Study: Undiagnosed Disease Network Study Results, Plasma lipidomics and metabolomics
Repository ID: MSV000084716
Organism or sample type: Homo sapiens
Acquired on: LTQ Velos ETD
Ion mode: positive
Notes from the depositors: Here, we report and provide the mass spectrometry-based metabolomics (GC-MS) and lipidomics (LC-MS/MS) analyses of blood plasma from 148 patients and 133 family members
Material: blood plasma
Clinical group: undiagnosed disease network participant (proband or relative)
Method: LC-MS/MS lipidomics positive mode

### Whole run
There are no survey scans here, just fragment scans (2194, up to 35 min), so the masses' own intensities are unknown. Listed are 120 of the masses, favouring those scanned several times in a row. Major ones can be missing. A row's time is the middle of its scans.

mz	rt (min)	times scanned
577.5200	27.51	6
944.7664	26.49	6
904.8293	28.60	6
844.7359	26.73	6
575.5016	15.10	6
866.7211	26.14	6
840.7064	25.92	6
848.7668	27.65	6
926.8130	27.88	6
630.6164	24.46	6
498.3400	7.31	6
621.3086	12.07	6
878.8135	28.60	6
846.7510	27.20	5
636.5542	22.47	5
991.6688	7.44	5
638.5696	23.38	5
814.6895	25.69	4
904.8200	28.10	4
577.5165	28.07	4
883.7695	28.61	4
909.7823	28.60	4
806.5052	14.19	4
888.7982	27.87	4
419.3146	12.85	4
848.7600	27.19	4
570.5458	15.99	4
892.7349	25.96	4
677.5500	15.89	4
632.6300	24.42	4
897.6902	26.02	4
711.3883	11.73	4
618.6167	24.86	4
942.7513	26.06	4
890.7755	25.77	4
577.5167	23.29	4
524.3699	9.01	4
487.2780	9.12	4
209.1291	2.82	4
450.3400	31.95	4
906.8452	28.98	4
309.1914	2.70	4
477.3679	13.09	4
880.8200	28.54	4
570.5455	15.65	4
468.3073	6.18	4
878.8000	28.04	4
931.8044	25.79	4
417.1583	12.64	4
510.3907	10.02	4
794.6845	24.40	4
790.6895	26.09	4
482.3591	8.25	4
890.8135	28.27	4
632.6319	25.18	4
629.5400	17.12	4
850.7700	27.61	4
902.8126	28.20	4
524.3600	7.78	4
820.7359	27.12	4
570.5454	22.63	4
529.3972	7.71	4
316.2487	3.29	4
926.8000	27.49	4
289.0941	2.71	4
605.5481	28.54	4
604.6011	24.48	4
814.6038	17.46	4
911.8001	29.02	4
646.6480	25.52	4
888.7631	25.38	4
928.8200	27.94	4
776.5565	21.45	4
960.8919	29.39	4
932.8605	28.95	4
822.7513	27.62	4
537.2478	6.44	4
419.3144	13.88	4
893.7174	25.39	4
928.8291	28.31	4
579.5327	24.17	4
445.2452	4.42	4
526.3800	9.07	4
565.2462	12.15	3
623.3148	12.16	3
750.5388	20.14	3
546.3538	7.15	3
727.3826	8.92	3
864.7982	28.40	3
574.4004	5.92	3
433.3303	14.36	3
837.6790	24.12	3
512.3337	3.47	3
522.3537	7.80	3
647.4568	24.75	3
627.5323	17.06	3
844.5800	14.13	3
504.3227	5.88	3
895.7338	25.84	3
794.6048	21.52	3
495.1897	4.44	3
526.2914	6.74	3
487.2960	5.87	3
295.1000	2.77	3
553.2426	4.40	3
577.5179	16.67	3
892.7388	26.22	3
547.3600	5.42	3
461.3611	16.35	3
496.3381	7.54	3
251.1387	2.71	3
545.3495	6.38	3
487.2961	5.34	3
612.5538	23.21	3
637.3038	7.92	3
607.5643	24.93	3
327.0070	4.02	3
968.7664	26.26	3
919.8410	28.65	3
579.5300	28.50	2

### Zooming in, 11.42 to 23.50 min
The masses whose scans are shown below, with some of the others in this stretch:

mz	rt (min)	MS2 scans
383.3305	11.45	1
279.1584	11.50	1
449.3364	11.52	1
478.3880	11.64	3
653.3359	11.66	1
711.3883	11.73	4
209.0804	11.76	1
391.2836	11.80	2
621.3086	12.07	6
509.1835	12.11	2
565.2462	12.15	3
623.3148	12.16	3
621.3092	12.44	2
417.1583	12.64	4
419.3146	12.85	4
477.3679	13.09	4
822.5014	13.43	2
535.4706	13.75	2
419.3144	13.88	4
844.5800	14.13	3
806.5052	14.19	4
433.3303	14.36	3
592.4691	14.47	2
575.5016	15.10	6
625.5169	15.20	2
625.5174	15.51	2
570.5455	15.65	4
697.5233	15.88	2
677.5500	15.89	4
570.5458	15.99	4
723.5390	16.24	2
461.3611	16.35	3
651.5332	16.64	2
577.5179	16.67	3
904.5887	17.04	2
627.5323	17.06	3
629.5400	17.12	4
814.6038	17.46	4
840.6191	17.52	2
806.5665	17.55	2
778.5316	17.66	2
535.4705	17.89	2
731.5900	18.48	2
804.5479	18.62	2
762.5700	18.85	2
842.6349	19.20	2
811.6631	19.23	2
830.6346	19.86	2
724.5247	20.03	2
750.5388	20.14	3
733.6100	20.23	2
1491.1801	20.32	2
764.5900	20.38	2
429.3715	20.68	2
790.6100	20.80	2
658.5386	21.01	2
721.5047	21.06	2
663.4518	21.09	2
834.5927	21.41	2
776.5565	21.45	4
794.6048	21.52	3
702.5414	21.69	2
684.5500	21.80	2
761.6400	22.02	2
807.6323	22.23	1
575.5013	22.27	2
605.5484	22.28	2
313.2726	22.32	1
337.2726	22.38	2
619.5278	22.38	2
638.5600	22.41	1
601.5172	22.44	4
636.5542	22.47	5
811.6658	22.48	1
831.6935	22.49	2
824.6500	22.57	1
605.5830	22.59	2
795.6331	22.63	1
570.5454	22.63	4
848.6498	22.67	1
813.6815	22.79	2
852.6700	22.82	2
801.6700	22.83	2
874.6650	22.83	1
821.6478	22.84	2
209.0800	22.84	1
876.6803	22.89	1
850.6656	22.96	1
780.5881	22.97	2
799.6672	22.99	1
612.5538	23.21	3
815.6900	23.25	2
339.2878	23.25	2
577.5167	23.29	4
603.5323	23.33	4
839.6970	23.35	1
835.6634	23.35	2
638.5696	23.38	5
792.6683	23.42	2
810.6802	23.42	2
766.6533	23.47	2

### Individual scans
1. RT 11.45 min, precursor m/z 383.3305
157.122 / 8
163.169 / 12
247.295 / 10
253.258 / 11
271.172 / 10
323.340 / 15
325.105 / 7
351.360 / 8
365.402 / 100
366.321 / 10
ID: Tentative composition C27H43O+. A better scan would help confirm this.

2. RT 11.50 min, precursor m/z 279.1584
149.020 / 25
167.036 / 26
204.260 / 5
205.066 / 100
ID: The ion is C16H23O4+. A better scan would help confirm this. Some main peaks are unassigned, so the spectrum may be mixed.

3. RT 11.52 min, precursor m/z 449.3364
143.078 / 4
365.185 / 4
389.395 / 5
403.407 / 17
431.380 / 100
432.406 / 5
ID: Tentative composition C26H45N2O4+. A better scan would help confirm this. Some main peaks are unassigned, so the spectrum may be mixed.

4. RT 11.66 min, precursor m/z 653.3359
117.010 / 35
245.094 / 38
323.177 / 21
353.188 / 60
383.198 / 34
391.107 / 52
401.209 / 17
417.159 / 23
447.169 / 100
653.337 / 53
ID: Tentative composition C34H55O8P2+. Estimated probability 0.57.

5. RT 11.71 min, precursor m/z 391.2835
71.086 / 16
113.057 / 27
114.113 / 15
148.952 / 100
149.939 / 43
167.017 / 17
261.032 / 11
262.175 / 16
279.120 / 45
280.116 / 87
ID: Tentative composition C24H39O4+. A better scan would help confirm this. Some main peaks are unassigned, so the spectrum may be mixed.

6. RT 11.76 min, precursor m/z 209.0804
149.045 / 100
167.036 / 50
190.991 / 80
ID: Likely magnesium adduct ion: MgC5H17N2O3S+. Estimated probability 0.96.

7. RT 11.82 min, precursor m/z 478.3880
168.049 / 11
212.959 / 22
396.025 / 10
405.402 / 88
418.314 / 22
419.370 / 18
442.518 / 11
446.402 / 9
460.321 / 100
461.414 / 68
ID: Tentative composition C29H52NO4+. A better scan would help confirm this. Some main peaks are unassigned, so the spectrum may be mixed.

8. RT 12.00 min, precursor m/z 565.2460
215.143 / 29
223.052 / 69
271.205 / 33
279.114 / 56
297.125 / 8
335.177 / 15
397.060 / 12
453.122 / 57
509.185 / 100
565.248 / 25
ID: Precursor loses C4H8 to 509.185. Fragment formulas: 509.185 C25H35O7P2+, 453.122 C21H27O7P2+, 279.114 C15H20O3P+, 271.205 C19H27O+, 223.052 C11H12O3P+, 215.143 C15H19O+. Tentative composition C29H43O7P2+. Estimated probability 0.58.

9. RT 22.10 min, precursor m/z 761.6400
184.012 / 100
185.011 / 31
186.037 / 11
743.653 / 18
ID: Tentative composition C43H88N2O6P+. What was isolated is the M+2 isotope of that ion.

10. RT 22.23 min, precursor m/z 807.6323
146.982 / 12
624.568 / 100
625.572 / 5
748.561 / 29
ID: Precursor loses C3H9N to 748.561. A weak lead: SM 40:2;O2, C45H89N2O6P, [M+Na]+. Estimated probability 0.51.

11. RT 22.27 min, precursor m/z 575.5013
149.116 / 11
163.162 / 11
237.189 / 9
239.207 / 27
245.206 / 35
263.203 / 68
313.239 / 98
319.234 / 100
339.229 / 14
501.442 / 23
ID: Tentative composition C37H67O4+. A better scan would help confirm this.

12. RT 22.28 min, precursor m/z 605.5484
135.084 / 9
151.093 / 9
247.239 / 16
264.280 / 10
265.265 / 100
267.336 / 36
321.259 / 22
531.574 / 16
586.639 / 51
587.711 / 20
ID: Tentative composition C39H73O4+.

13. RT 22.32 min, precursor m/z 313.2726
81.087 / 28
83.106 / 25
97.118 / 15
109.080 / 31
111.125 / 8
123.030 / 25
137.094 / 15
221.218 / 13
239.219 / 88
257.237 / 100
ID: The ion is C19H37O3+. A better scan would help confirm this. Some main peaks are unassigned, so the spectrum may be mixed.

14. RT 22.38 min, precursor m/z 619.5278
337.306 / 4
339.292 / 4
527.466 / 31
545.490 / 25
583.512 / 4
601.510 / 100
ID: The ion is C39H71O5+. A better scan would help confirm this.

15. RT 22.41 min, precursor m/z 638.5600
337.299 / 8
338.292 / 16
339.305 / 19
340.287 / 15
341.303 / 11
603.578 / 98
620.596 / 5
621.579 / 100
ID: Tentative composition C39H74NO5+. What was isolated is the M+2 isotope of that ion.

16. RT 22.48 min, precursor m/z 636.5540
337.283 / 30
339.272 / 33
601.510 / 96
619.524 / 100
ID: The ion is C39H74NO5+. A better scan would help confirm this.

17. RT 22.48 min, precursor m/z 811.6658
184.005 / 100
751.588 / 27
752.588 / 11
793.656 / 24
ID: Precursor loses H2O to 793.656. Tentative composition C47H92N2O6P+. Some main peaks are unassigned, so the spectrum may be mixed.

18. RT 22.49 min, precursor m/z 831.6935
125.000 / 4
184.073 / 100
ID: Peaks explained: 184.073 C5H15NO4P+, 125.000 C2H6O4P+. C47H96N2O7P+; most likely C47H95N2O7P as [M+H]+. No structure assigned. Estimated probability 0.83.

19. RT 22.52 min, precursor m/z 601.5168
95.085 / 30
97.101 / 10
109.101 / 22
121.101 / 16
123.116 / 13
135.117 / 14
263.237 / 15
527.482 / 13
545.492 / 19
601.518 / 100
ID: Peaks explained: 109.101 C8H13+, 95.085 C7H11+. Tentative composition C39H69O4+. Estimated probability 0.85.

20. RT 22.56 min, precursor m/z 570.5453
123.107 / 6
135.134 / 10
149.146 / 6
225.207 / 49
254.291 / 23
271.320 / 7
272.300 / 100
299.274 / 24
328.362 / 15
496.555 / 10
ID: Tentative composition C35H72NO4+. A better scan would help confirm this.

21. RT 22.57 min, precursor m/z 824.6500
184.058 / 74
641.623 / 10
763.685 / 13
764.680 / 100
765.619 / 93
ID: Tentative composition C48H91NO7P+. A better scan would help confirm this.

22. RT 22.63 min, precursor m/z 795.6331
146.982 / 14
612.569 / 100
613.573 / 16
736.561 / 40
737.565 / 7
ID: Precursor loses C3H9N to 736.561. C44H89N2NaO6P+; most likely C44H89N2O6P as [M+Na]+. No structure assigned. Estimated probability 0.78. Class: Sphingolipids.

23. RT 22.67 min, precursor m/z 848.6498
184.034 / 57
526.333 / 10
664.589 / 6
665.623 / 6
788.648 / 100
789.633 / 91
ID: Tentative composition C50H91NO7P+. A better scan would help confirm this.

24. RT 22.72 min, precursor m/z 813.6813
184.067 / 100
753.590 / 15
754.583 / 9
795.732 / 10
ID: Tentative composition C47H94N2O6P+. A better scan would help confirm this. Some main peaks are unassigned, so the spectrum may be mixed.

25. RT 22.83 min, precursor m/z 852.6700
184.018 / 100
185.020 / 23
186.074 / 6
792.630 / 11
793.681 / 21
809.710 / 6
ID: Tentative composition C50H93NO7P+. What was isolated is the M+2 isotope of that ion.

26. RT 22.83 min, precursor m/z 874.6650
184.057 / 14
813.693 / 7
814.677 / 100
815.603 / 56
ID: Tentative composition C52H93NO7P+. A better scan would help confirm this.

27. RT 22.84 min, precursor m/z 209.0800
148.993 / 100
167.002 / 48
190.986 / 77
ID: Tentative composition C11H13O4+. A better scan would help confirm this. Some main peaks are unassigned, so the spectrum may be mixed.

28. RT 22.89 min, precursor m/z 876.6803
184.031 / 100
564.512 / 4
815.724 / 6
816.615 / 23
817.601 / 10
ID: Probably PC O-44:6, C52H94NO7P, as [M+H]+. A better scan would help confirm this. Estimated probability 0.74.

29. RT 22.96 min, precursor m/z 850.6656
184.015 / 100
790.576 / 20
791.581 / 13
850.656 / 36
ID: C50H93NO7P+; most likely C50H92NO7P as [M+H]+. No structure assigned. A better scan would help confirm this. Estimated probability 0.73.

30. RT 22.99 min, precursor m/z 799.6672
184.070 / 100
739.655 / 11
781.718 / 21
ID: Tentative composition C46H92N2O6P+. A better scan would help confirm this.

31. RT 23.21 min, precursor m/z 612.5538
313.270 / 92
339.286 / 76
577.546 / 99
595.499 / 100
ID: The ion is C37H74NO5+. A better scan would help confirm this. Some main peaks are unassigned, so the spectrum may be mixed.

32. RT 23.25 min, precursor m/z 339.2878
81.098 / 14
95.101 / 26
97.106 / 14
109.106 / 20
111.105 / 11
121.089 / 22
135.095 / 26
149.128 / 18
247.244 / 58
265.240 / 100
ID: The ion is C21H39O3+. A better scan would help confirm this. Some main peaks are unassigned, so the spectrum may be mixed.

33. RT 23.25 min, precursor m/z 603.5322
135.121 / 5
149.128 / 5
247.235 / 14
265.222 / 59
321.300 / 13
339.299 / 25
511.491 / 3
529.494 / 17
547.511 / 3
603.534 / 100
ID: Tentative composition C39H71O4+.

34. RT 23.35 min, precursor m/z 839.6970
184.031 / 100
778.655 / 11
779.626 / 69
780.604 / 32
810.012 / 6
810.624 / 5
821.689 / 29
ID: Precursor loses H2O to 821.689. C49H96N2O6P+; most likely C49H95N2O6P as [M+H]+. No structure assigned. Estimated probability 0.86. Class: Sphingolipids. A better scan would help confirm this.

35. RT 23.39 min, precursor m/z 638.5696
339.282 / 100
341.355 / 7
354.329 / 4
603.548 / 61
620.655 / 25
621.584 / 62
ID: Tentative composition C39H76NO5+. A better scan would help confirm this. Some main peaks are unassigned, so the spectrum may be mixed.

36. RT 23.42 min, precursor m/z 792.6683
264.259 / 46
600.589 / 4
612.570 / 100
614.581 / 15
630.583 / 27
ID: Probably HexCer 42:2;O2, C48H91NO8, as [M+H-H2O]+. A better scan would help confirm this. Estimated probability 0.79.

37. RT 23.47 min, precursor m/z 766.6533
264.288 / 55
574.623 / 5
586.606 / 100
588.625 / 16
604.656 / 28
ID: Probably HexCer 40:1;O2, C46H89NO8, as [M+H-H2O]+. A better scan would help confirm this. Estimated probability 0.79.

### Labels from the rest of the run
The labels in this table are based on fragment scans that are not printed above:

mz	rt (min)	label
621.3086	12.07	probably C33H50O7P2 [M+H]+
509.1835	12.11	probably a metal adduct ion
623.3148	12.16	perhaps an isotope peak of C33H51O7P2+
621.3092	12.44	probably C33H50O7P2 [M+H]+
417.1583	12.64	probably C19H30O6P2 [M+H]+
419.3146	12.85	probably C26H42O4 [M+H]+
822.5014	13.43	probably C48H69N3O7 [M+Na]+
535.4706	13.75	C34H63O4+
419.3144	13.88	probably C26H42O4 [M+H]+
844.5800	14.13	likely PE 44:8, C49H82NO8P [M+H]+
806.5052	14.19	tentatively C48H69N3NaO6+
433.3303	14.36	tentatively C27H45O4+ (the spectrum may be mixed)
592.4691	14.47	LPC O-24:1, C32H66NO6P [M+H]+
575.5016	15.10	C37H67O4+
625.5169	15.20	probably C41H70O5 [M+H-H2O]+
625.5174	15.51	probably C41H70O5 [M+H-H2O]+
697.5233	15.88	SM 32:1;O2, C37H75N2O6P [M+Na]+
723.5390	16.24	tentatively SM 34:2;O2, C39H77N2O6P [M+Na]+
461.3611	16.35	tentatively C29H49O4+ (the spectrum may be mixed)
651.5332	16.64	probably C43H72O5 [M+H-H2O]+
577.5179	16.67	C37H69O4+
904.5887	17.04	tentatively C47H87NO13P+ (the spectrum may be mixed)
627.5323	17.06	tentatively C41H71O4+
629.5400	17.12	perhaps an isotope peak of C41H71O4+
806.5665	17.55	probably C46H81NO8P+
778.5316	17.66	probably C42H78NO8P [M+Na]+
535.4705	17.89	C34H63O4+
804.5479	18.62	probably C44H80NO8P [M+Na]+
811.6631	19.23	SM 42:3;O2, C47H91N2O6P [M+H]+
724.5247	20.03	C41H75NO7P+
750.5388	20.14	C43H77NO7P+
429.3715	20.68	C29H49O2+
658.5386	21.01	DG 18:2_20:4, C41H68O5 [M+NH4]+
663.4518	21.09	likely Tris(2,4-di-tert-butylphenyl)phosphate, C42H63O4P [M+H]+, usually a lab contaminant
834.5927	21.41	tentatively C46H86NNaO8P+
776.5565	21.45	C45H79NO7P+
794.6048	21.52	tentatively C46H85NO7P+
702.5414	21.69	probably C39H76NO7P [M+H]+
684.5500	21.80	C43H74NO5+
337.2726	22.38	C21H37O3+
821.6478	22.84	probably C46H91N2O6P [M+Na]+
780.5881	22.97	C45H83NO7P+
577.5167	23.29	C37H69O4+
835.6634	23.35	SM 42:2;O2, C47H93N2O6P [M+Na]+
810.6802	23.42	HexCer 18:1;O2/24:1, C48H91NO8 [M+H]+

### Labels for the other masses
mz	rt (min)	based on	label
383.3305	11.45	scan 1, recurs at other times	tentatively C27H43O+ (perhaps background, or a peak's tail)
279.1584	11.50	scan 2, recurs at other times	probably C16H23O4+ (the spectrum may be mixed) (perhaps background, or a peak's tail)
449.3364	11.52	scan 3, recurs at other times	tentatively C26H45N2O4+ (the spectrum may be mixed) (perhaps background, or a peak's tail)
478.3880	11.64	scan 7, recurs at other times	tentatively C29H52NO4+ (the spectrum may be mixed) (perhaps background, or a peak's tail)
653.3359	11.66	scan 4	tentatively C34H55O8P2+
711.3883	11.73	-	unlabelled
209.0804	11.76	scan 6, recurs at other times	probably a magnesium adduct ion (perhaps background, or a peak's tail)
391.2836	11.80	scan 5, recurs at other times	tentatively C24H39O4+ (the spectrum may be mixed) (perhaps background, or a peak's tail)
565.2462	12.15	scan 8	tentatively C29H43O7P2+
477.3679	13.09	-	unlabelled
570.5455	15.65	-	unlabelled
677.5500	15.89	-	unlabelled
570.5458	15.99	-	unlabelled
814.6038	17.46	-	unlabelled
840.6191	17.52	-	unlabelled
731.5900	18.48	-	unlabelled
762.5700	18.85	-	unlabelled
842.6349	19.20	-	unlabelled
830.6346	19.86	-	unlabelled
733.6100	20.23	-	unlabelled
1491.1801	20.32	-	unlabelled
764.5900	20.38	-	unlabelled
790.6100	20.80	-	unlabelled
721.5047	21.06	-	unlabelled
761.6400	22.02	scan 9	perhaps an isotope peak of C43H88N2O6P+
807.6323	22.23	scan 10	tentatively SM 40:2;O2, C45H89N2O6P [M+Na]+
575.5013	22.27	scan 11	tentatively C37H67O4+
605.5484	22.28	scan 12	tentatively C39H73O4+
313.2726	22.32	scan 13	probably C19H37O3+ (the spectrum may be mixed)
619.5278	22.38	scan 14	probably C39H71O5+
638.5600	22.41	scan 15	perhaps an isotope peak of C39H74NO5+
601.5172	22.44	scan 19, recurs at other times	tentatively C39H69O4+ (perhaps background, or a peak's tail)
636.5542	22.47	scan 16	probably C39H74NO5+
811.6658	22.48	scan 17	tentatively C47H92N2O6P+ (the spectrum may be mixed)
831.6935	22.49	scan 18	probably C47H95N2O7P [M+H]+
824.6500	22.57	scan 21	tentatively C48H91NO7P+
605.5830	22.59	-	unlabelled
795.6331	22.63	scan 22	probably C44H89N2O6P [M+Na]+
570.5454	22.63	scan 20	tentatively C35H72NO4+
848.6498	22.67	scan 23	tentatively C50H91NO7P+
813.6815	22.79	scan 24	tentatively C47H94N2O6P+ (the spectrum may be mixed)
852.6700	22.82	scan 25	perhaps an isotope peak of C50H93NO7P+
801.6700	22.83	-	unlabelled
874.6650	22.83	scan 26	tentatively C52H93NO7P+
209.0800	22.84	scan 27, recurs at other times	tentatively C11H13O4+ (the spectrum may be mixed) (perhaps background, or a peak's tail)
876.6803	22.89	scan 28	likely PC O-44:6, C52H94NO7P [M+H]+
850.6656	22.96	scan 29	probably C50H92NO7P [M+H]+
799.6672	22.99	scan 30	tentatively C46H92N2O6P+
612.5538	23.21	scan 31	probably C37H74NO5+ (the spectrum may be mixed)
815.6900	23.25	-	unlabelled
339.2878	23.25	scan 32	probably C21H39O3+ (the spectrum may be mixed)
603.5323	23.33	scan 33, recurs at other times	tentatively C39H71O4+ (perhaps background, or a peak's tail)
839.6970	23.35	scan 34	probably C49H95N2O6P [M+H]+
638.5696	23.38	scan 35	tentatively C39H76NO5+ (the spectrum may be mixed)
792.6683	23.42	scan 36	likely HexCer 42:2;O2, C48H91NO8 [M+H-H2O]+
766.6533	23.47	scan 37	likely HexCer 40:1;O2, C46H89NO8 [M+H-H2O]+